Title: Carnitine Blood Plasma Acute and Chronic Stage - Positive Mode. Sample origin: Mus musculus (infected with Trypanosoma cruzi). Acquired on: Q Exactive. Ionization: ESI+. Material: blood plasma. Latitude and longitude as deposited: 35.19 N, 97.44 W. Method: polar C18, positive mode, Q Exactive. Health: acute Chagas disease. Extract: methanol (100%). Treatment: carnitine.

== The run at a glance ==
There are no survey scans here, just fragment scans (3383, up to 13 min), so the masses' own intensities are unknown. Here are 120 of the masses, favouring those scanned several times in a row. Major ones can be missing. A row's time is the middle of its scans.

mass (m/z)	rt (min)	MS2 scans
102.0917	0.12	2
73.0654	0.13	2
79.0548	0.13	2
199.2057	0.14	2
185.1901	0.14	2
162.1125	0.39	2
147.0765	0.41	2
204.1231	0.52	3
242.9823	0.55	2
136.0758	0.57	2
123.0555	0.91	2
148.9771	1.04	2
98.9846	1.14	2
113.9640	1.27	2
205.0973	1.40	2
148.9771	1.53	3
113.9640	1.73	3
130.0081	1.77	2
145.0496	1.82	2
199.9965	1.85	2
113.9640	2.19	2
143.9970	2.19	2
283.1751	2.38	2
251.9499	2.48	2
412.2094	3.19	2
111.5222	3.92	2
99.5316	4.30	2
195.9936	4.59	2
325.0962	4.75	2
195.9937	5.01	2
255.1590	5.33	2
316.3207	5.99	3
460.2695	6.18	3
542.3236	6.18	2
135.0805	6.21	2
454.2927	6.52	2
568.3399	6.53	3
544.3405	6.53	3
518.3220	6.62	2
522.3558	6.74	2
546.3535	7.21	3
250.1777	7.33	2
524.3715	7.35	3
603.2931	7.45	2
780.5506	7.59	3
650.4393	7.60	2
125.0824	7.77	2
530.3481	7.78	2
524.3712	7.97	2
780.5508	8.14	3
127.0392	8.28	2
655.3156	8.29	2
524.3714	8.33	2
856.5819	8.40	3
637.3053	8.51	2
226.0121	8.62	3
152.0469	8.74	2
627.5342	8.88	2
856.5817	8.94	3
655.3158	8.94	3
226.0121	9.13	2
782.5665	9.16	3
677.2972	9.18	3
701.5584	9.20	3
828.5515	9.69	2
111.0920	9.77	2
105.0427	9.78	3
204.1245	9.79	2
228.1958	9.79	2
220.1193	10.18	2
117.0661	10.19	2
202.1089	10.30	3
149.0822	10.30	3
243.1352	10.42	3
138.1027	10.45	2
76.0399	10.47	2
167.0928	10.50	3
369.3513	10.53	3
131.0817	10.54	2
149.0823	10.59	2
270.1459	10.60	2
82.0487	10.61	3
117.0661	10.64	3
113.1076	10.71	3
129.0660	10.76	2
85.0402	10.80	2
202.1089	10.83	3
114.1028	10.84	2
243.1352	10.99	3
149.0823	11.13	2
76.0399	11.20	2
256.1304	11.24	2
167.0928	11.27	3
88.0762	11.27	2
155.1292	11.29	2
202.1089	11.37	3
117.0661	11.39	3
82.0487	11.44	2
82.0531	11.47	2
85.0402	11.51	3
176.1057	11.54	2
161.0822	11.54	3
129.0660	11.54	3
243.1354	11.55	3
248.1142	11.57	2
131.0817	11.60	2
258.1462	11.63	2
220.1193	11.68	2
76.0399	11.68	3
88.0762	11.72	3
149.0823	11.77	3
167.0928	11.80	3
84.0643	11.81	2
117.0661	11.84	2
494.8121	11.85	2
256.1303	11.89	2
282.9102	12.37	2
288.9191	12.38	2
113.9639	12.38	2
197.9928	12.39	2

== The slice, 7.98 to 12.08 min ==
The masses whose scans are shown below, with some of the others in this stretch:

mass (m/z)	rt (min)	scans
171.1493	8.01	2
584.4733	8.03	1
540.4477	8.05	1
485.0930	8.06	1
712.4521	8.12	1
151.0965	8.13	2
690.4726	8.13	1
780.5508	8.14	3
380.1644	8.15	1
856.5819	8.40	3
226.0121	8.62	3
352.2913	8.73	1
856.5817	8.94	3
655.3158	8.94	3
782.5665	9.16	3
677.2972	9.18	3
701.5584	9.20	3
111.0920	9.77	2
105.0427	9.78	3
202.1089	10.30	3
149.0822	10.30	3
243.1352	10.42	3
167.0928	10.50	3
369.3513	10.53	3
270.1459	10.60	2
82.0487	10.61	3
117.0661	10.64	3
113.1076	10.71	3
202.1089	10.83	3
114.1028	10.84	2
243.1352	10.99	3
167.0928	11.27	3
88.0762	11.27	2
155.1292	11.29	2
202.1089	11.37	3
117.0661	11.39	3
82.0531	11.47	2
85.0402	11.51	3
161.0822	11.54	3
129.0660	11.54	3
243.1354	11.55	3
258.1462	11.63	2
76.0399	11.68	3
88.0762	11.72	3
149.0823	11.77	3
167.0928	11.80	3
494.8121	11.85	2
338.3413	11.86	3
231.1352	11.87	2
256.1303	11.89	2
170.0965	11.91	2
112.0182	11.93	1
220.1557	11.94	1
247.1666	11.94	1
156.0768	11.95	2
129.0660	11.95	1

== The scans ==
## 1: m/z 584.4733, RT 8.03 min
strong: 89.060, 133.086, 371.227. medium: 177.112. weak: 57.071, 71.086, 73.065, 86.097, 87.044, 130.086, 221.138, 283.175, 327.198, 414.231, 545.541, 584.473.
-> [M+NH4]+ of C30H62O9; a weak lead is CCCCCCCCCCCCCCOCCOCCOCCOCCOCCOCCOCCOCCO or something close to it. Estimated probability 0.60. Class: Organooxygen compounds.
Annotated peaks: 584.473 precursor; 177.112 C8H17O4+; 133.086 C6H13O3+; 89.060 C4H9O2+

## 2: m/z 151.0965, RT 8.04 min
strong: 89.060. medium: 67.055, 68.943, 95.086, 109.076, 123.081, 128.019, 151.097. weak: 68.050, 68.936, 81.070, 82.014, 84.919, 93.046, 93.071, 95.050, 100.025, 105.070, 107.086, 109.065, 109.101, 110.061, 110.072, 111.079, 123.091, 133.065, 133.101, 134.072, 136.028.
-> Small ions: 134.072 C7H8N3+, 110.072 C5H8N3+, 109.076 C6H9N2+, 89.060 C4H9O2+, 68.050 C4H6N+. Candidate ion formulas, none certain: C6H15O4+ 0.37. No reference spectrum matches.

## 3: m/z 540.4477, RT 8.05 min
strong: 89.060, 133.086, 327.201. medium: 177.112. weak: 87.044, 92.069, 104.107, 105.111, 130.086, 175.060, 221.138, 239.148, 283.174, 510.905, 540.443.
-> [M+NH4]+ of C28H58O8; a weak lead is CCCCCCCCCCCCCCOCCOCCOCCOCCOCCOCCOCCO or something close to it. Estimated probability 0.60. Class: Organooxygen compounds.

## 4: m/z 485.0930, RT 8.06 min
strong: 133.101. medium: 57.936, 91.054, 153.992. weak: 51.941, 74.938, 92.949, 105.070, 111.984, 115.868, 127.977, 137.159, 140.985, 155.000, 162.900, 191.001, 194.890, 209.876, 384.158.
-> Small ions: 133.101 C10H13+, 105.070 C8H9+, 91.054 C7H7+. No confident formula. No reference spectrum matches.

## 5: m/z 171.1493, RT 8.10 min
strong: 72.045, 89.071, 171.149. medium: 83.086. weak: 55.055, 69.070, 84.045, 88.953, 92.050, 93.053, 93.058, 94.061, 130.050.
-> [M+H]+ of C9H18N2O; best candidate, uncertain: 3-Cyclohexyl-1,1-dimethylurea, CN(C)C(=O)NC1CCCCC1. Estimated probability 0.55.
Annotated peaks: 171.149 precursor; 89.071 C3H9N2O+ (C6H10 lost); 83.086 C6H11+ (C3H8N2O lost); 72.045 C3H6NO+ (C6H13N lost); 55.055 C4H7+
Structure candidates for C9H18N2O [M+H]+, most likely first: 3-Cyclohexyl-1,1-dimethylurea, CN(C)C(=O)NC1CCCCC1, p=0.55; not listed, p=0.45

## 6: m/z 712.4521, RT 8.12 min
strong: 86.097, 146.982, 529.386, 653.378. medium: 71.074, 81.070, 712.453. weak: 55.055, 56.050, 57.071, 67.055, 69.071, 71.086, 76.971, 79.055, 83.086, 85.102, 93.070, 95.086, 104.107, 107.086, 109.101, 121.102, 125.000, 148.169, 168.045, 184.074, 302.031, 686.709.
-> A weak lead: PC 28:2;O, C36H68NO9P, [M+Na]+. Estimated probability 0.54.
Annotated peaks: 712.453 precursor; 653.378 C33H59NaO9P+ (C3H9N lost); 146.982 C2H5NaO4P+; 107.086 C8H11+; 95.086 C7H11+; 93.070 C7H9+; 86.097 C5H12N+; 81.070 C6H9+; 67.055 C5H7+; 57.071 C4H9+

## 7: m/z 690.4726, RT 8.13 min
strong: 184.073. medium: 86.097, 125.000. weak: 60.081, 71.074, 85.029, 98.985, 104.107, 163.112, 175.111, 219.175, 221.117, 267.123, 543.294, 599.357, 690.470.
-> Elutes with scan 6, and together they fit one molecule, C36H68NO9P, as [M+Na]+ there and [M+H]+ here. From this scan alone: Small ions: 86.097 C5H12N+, 85.029 C4H5O2+. Candidate ion formulas, none certain: C36H69NO9P+ 0.21. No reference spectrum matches.

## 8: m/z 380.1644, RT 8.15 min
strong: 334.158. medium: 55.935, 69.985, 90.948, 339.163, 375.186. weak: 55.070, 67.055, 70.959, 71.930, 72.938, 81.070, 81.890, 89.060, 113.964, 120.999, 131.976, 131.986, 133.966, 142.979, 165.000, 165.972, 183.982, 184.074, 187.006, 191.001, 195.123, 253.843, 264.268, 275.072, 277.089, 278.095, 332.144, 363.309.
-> Probably not a sample metabolite as such: iron adduct ion, FeC18H29N4Na+. Estimated probability 0.70.

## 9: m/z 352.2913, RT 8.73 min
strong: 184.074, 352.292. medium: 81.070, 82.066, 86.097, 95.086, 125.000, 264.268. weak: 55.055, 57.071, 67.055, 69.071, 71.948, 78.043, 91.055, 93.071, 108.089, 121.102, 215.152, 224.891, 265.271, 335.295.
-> Small ions: 121.102 C9H13+, 95.086 C7H11+, 93.071 C7H9+, 86.097 C5H12N+, 82.066 C5H8N+, 81.070 C6H9+, 69.071 C5H9+, 67.055 C5H7+, 57.071 C4H9+. No confident formula. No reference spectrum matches.

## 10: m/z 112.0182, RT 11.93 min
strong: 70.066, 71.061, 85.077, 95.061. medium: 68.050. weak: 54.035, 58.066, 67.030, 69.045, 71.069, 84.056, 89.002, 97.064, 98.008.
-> No confident formula. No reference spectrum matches.

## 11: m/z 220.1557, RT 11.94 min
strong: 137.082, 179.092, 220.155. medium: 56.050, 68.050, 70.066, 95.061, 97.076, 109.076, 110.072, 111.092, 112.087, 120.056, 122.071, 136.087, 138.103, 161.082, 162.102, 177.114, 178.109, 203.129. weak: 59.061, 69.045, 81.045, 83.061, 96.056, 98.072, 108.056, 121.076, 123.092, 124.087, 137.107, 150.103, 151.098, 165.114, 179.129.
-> Best ion formula, uncertain: C11H18N5+. Estimated probability 0.52.
Annotated peaks: 220.155 precursor; 203.129 C11H15N4+ (NH3 lost); 179.129 C9H15N4+ (C2H3N lost); 178.109 C8H12N5+ (C3H6 lost); 165.114 C8H13N4+ (C3H5N lost); 161.082 C8H9N4+ (C3H9N lost); 151.098 C7H11N4+ (C4H7N lost); 150.103 C8H12N3+ (C3H6N2 lost); 138.103 C7H12N3+ (C4H6N2 lost); 137.107 C8H13N2+ (C3H5N3 lost); 137.082 C6H9N4+ (C5H9N lost); 136.087 C7H10N3+ (C4H8N2 lost); 124.087 C6H10N3+ (C5H8N2 lost); 123.092 C7H11N2+ (C4H7N3 lost); 122.071 C6H8N3+ (C5H10N2 lost); 121.076 C7H9N2+ (C4H9N3 lost); 120.056 C6H6N3+; 112.087 C5H10N3+; 111.092 C6H11N2+; 110.072 C5H8N3+; 109.076 C6H9N2+; 108.056 C5H6N3+; 98.072 C4H8N3+; 97.076 C5H9N2+; 96.056 C4H6N3+; 95.061 C5H7N2+; 83.061 C4H7N2+; 81.045 C4H5N2+; 70.066 C4H8N+; 69.045 C3H5N2+; 68.050 C4H6N+; 59.061 C2H7N2+; 56.050 C3H6N+

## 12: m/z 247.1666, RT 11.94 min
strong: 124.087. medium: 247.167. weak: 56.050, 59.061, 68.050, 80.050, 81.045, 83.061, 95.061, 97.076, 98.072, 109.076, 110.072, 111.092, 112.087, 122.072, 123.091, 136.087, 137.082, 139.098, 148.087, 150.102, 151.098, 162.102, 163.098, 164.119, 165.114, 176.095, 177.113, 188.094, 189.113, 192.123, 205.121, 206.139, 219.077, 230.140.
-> Best ion formula, uncertain: C12H19N6+. A better scan would help confirm this. Estimated probability 0.85.
Annotated peaks: 247.167 precursor; 230.140 C12H16N5+ (NH3 lost); 205.121 C9H13N6+ (C3H6 lost); 189.113 C10H13N4+ (C2H6N2 lost); 165.114 C8H13N4+ (C4H6N2 lost); 163.098 C8H11N4+ (C4H8N2 lost); 148.087 C8H10N3+ (C4H9N3 lost); 137.082 C6H9N4+; 136.087 C7H10N3+; 124.087 C6H10N3+; 122.072 C6H8N3+; 112.087 C5H10N3+; 110.072 C5H8N3+; 109.076 C6H9N2+; 98.072 C4H8N3+; 97.076 C5H9N2+; 95.061 C5H7N2+; 83.061 C4H7N2+; 56.050 C3H6N+

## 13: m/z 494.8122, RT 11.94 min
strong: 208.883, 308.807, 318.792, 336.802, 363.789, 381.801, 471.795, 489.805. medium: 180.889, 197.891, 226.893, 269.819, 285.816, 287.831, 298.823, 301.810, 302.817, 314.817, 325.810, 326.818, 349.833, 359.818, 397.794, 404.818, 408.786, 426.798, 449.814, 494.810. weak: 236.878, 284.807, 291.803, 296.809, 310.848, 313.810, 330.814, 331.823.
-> Likely inorganic or metal-containing ion. Estimated probability 0.80.

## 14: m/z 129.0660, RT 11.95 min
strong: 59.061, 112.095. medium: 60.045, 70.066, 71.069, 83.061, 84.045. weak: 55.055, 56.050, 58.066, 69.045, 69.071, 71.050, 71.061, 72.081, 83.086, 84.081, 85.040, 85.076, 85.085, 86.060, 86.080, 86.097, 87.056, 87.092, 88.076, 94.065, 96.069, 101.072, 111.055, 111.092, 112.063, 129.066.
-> Ion formula C5H9N2O2+; adduct and structure open. Estimated probability 0.99.
Annotated peaks: 129.066 precursor; 111.055 C5H7N2O+ (H2O lost); 86.060 C4H8NO+ (HNCO lost); 84.045 C4H6NO+ (CH3NO lost); 83.061 C4H7N2+ (CH2O2 lost); 71.061 C3H7N2+ (C2H2O2 lost); 71.050 C4H7O+ (CH2N2O lost); 70.066 C4H8N+ (CHNO2 lost); 60.045 C2H6NO+ (C3H3NO lost); 59.061 C2H7N2+ (C3H2O2 lost); 58.066 C3H8N+ (C2HNO2 lost); 56.050 C3H6N+ (C2H3NO2 lost)

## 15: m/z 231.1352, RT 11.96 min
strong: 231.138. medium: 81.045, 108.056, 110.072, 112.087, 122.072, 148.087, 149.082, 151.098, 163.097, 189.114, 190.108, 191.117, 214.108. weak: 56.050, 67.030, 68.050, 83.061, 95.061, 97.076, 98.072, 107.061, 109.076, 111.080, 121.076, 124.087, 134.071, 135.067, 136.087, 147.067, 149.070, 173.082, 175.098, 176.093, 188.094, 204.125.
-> Losses from the precursor: NH3 to 214.108, HCN to 204.125. Small ions: 147.067 C7H7N4+, 136.087 C7H10N3+, 135.067 C6H7N4+, 134.071 C7H8N3+, 124.087 C6H10N3+, 122.072 C6H8N3+, 112.087 C5H10N3+, 110.072 C5H8N3+, 109.076 C6H9N2+, 108.056 C5H6N3+, 98.072 C4H8N3+, 97.076 C5H9N2+, 95.061 C5H7N2+, 83.061 C4H7N2+, 81.045 C4H5N2+, 68.050 C4H6N+, 67.030 C3H3N2+, 56.050 C3H6N+. No confident formula. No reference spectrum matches.

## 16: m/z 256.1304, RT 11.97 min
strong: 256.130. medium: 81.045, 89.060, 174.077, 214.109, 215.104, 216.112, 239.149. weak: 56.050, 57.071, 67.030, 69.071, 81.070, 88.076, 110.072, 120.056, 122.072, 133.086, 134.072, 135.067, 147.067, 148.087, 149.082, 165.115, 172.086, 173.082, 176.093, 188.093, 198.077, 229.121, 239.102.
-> Probably not a sample metabolite as such: magnesium adduct ion, MgC10H21N4Cl+. Estimated probability 0.63.

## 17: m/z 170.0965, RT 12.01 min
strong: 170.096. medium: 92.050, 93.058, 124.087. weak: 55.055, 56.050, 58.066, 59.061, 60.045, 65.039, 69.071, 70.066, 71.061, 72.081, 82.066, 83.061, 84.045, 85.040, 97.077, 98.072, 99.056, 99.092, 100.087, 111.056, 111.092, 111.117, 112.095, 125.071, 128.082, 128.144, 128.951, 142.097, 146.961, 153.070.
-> Ion formula C12H12N+; adduct and structure open.

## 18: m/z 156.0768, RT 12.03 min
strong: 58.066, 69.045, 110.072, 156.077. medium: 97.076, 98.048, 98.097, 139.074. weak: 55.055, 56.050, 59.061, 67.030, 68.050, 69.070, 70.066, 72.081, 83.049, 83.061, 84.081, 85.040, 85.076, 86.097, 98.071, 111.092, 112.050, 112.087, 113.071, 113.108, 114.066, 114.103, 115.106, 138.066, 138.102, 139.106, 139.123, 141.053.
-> Ion C6H10N3O2+, likely [M+H]+ of C6H9N3O2; structure open. Estimated probability 0.86.
Annotated peaks: 156.077 precursor; 139.074 C6H9N3O+•; 138.066 C6H8N3O+ (H2O lost); 114.066 C4H8N3O+ (C2H2O lost); 113.071 C5H9N2O+ (HNCO lost); 112.087 C5H10N3+ (CO2 lost); 112.050 C4H6N3O+ (C2H4O lost); 110.072 C5H8N3+ (CH2O2 lost); 97.076 C5H9N2+ (CHNO2 lost); 85.076 C4H9N2+ (C2HNO2 lost); 85.040 C3H5N2O+ (C3H5NO lost); 84.081 C5H10N+ (CN2O2 lost); 83.061 C4H7N2+ (C2H3NO2 lost); 83.049 C5H7O+ (CH3N3O lost); 72.081 C4H10N+ (C2N2O2 lost); 70.066 C4H8N+ (C2H2N2O2 lost); 69.045 C3H5N2+ (C3H5NO2 lost); 59.061 C2H7N2+ (C4H3NO2 lost); 58.066 C3H8N+ (C3H2N2O2 lost); 56.050 C3H6N+; 55.055 C4H7+
Structure candidates for C6H9N3O2 [M+H]+, most likely first: histidine, NC(Cc1c[nH]cn1)C(=O)O, p=0.27; not listed, p=0.73

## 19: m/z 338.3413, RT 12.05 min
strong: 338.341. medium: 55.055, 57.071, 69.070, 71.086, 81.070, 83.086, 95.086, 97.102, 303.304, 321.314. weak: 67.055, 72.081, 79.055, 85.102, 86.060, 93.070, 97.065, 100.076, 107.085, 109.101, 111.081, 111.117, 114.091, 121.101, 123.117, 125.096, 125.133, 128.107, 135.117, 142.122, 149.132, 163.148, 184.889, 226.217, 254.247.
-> Ion C22H44NO+, likely [M+H]+ of C22H43NO; structure open. Estimated probability 0.93. Class: Fatty Acyls.
Annotated peaks: 338.341 precursor; 303.304 C22H39+ (H2O + NH3 lost); 226.217 C14H28NO+; 163.148 C12H19+; 149.132 C11H17+; 142.122 C8H16NO+; 135.117 C10H15+; 128.107 C7H14NO+; 125.133 C9H17+; 125.096 C8H13O+; 123.117 C9H15+; 121.101 C9H13+; 114.091 C6H12NO+; 111.117 C8H15+; 111.081 C7H11O+; 109.101 C8H13+; 107.085 C8H11+; 100.076 C5H10NO+; 97.102 C7H13+; 97.065 C6H9O+; 95.086 C7H11+; 93.070 C7H9+; 86.060 C4H8NO+; 85.102 C6H13+; 83.086 C6H11+; 81.070 C6H9+; 79.055 C6H7+; 72.081 C4H10N+; 71.086 C5H11+; 69.070 C5H9+; 67.055 C5H7+; 57.071 C4H9+; 55.055 C4H7+

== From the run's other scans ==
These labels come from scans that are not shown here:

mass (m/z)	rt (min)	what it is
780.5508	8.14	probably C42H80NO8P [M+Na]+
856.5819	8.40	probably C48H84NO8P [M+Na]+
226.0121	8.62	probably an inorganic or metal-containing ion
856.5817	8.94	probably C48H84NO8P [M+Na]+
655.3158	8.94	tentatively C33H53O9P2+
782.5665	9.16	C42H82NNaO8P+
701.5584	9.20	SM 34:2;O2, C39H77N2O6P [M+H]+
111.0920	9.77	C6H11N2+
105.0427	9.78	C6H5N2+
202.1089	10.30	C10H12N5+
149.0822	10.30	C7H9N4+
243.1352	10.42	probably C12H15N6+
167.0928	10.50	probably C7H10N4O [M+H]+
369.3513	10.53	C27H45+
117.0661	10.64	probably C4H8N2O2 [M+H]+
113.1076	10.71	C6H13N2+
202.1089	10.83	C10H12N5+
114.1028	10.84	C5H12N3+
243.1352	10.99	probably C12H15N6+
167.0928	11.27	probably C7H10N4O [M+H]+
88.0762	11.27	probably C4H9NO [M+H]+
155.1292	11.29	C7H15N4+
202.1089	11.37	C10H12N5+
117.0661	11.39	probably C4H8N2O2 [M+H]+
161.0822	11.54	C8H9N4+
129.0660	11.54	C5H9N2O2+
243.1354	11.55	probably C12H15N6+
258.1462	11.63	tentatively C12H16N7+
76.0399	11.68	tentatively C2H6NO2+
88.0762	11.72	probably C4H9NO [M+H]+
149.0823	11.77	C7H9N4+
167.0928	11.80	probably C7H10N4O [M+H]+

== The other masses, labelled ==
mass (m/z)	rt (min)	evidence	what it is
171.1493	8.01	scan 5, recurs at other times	tentatively 3-Cyclohexyl-1,1-dimethylurea, C9H18N2O [M+H]+ (perhaps background, or a peak's tail)
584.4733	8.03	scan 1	tentatively CCCCCCCCCCCCCCOCCOCCOCCOCCOCCOCCOCCOCCO or an isomer, C30H62O9 [M+NH4]+, usually a lab contaminant
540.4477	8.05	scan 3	tentatively CCCCCCCCCCCCCCOCCOCCOCCOCCOCCOCCOCCO or an isomer, C28H58O8 [M+NH4]+, usually a lab contaminant
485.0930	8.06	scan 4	not assigned
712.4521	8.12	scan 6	tentatively PC 28:2;O, C36H68NO9P [M+Na]+
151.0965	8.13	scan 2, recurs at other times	not assigned (perhaps background, or a peak's tail)
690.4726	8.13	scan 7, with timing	probably [M+H]+ of the molecule that gives 712.4521 (tentatively PC 28:2;O)
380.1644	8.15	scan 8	probably an iron adduct ion
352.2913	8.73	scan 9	not assigned
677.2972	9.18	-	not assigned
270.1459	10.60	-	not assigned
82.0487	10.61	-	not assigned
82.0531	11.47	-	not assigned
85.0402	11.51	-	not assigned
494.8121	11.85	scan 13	probably an inorganic or metal-containing ion
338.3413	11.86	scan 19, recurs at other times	probably C22H43NO [M+H]+ (perhaps background, or a peak's tail)
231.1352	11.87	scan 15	not assigned
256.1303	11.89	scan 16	probably a magnesium adduct ion
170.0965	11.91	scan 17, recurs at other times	probably C12H12N+ (perhaps background, or a peak's tail)
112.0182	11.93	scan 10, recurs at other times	not assigned (perhaps background, or a peak's tail)
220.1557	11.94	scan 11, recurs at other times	tentatively C11H18N5+ (perhaps background, or a peak's tail)
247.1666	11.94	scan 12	tentatively C12H19N6+
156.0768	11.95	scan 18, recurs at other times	probably C6H9N3O2 [M+H]+ (perhaps background, or a peak's tail)
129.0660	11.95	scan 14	C5H9N2O2+

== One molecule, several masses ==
- At 8.12 min, 2 masses probably come from one molecule, tentatively PC 28:2;O (C36H68NO9P): 712.4521 [M+Na]+ and 690.4726 [M+H]+.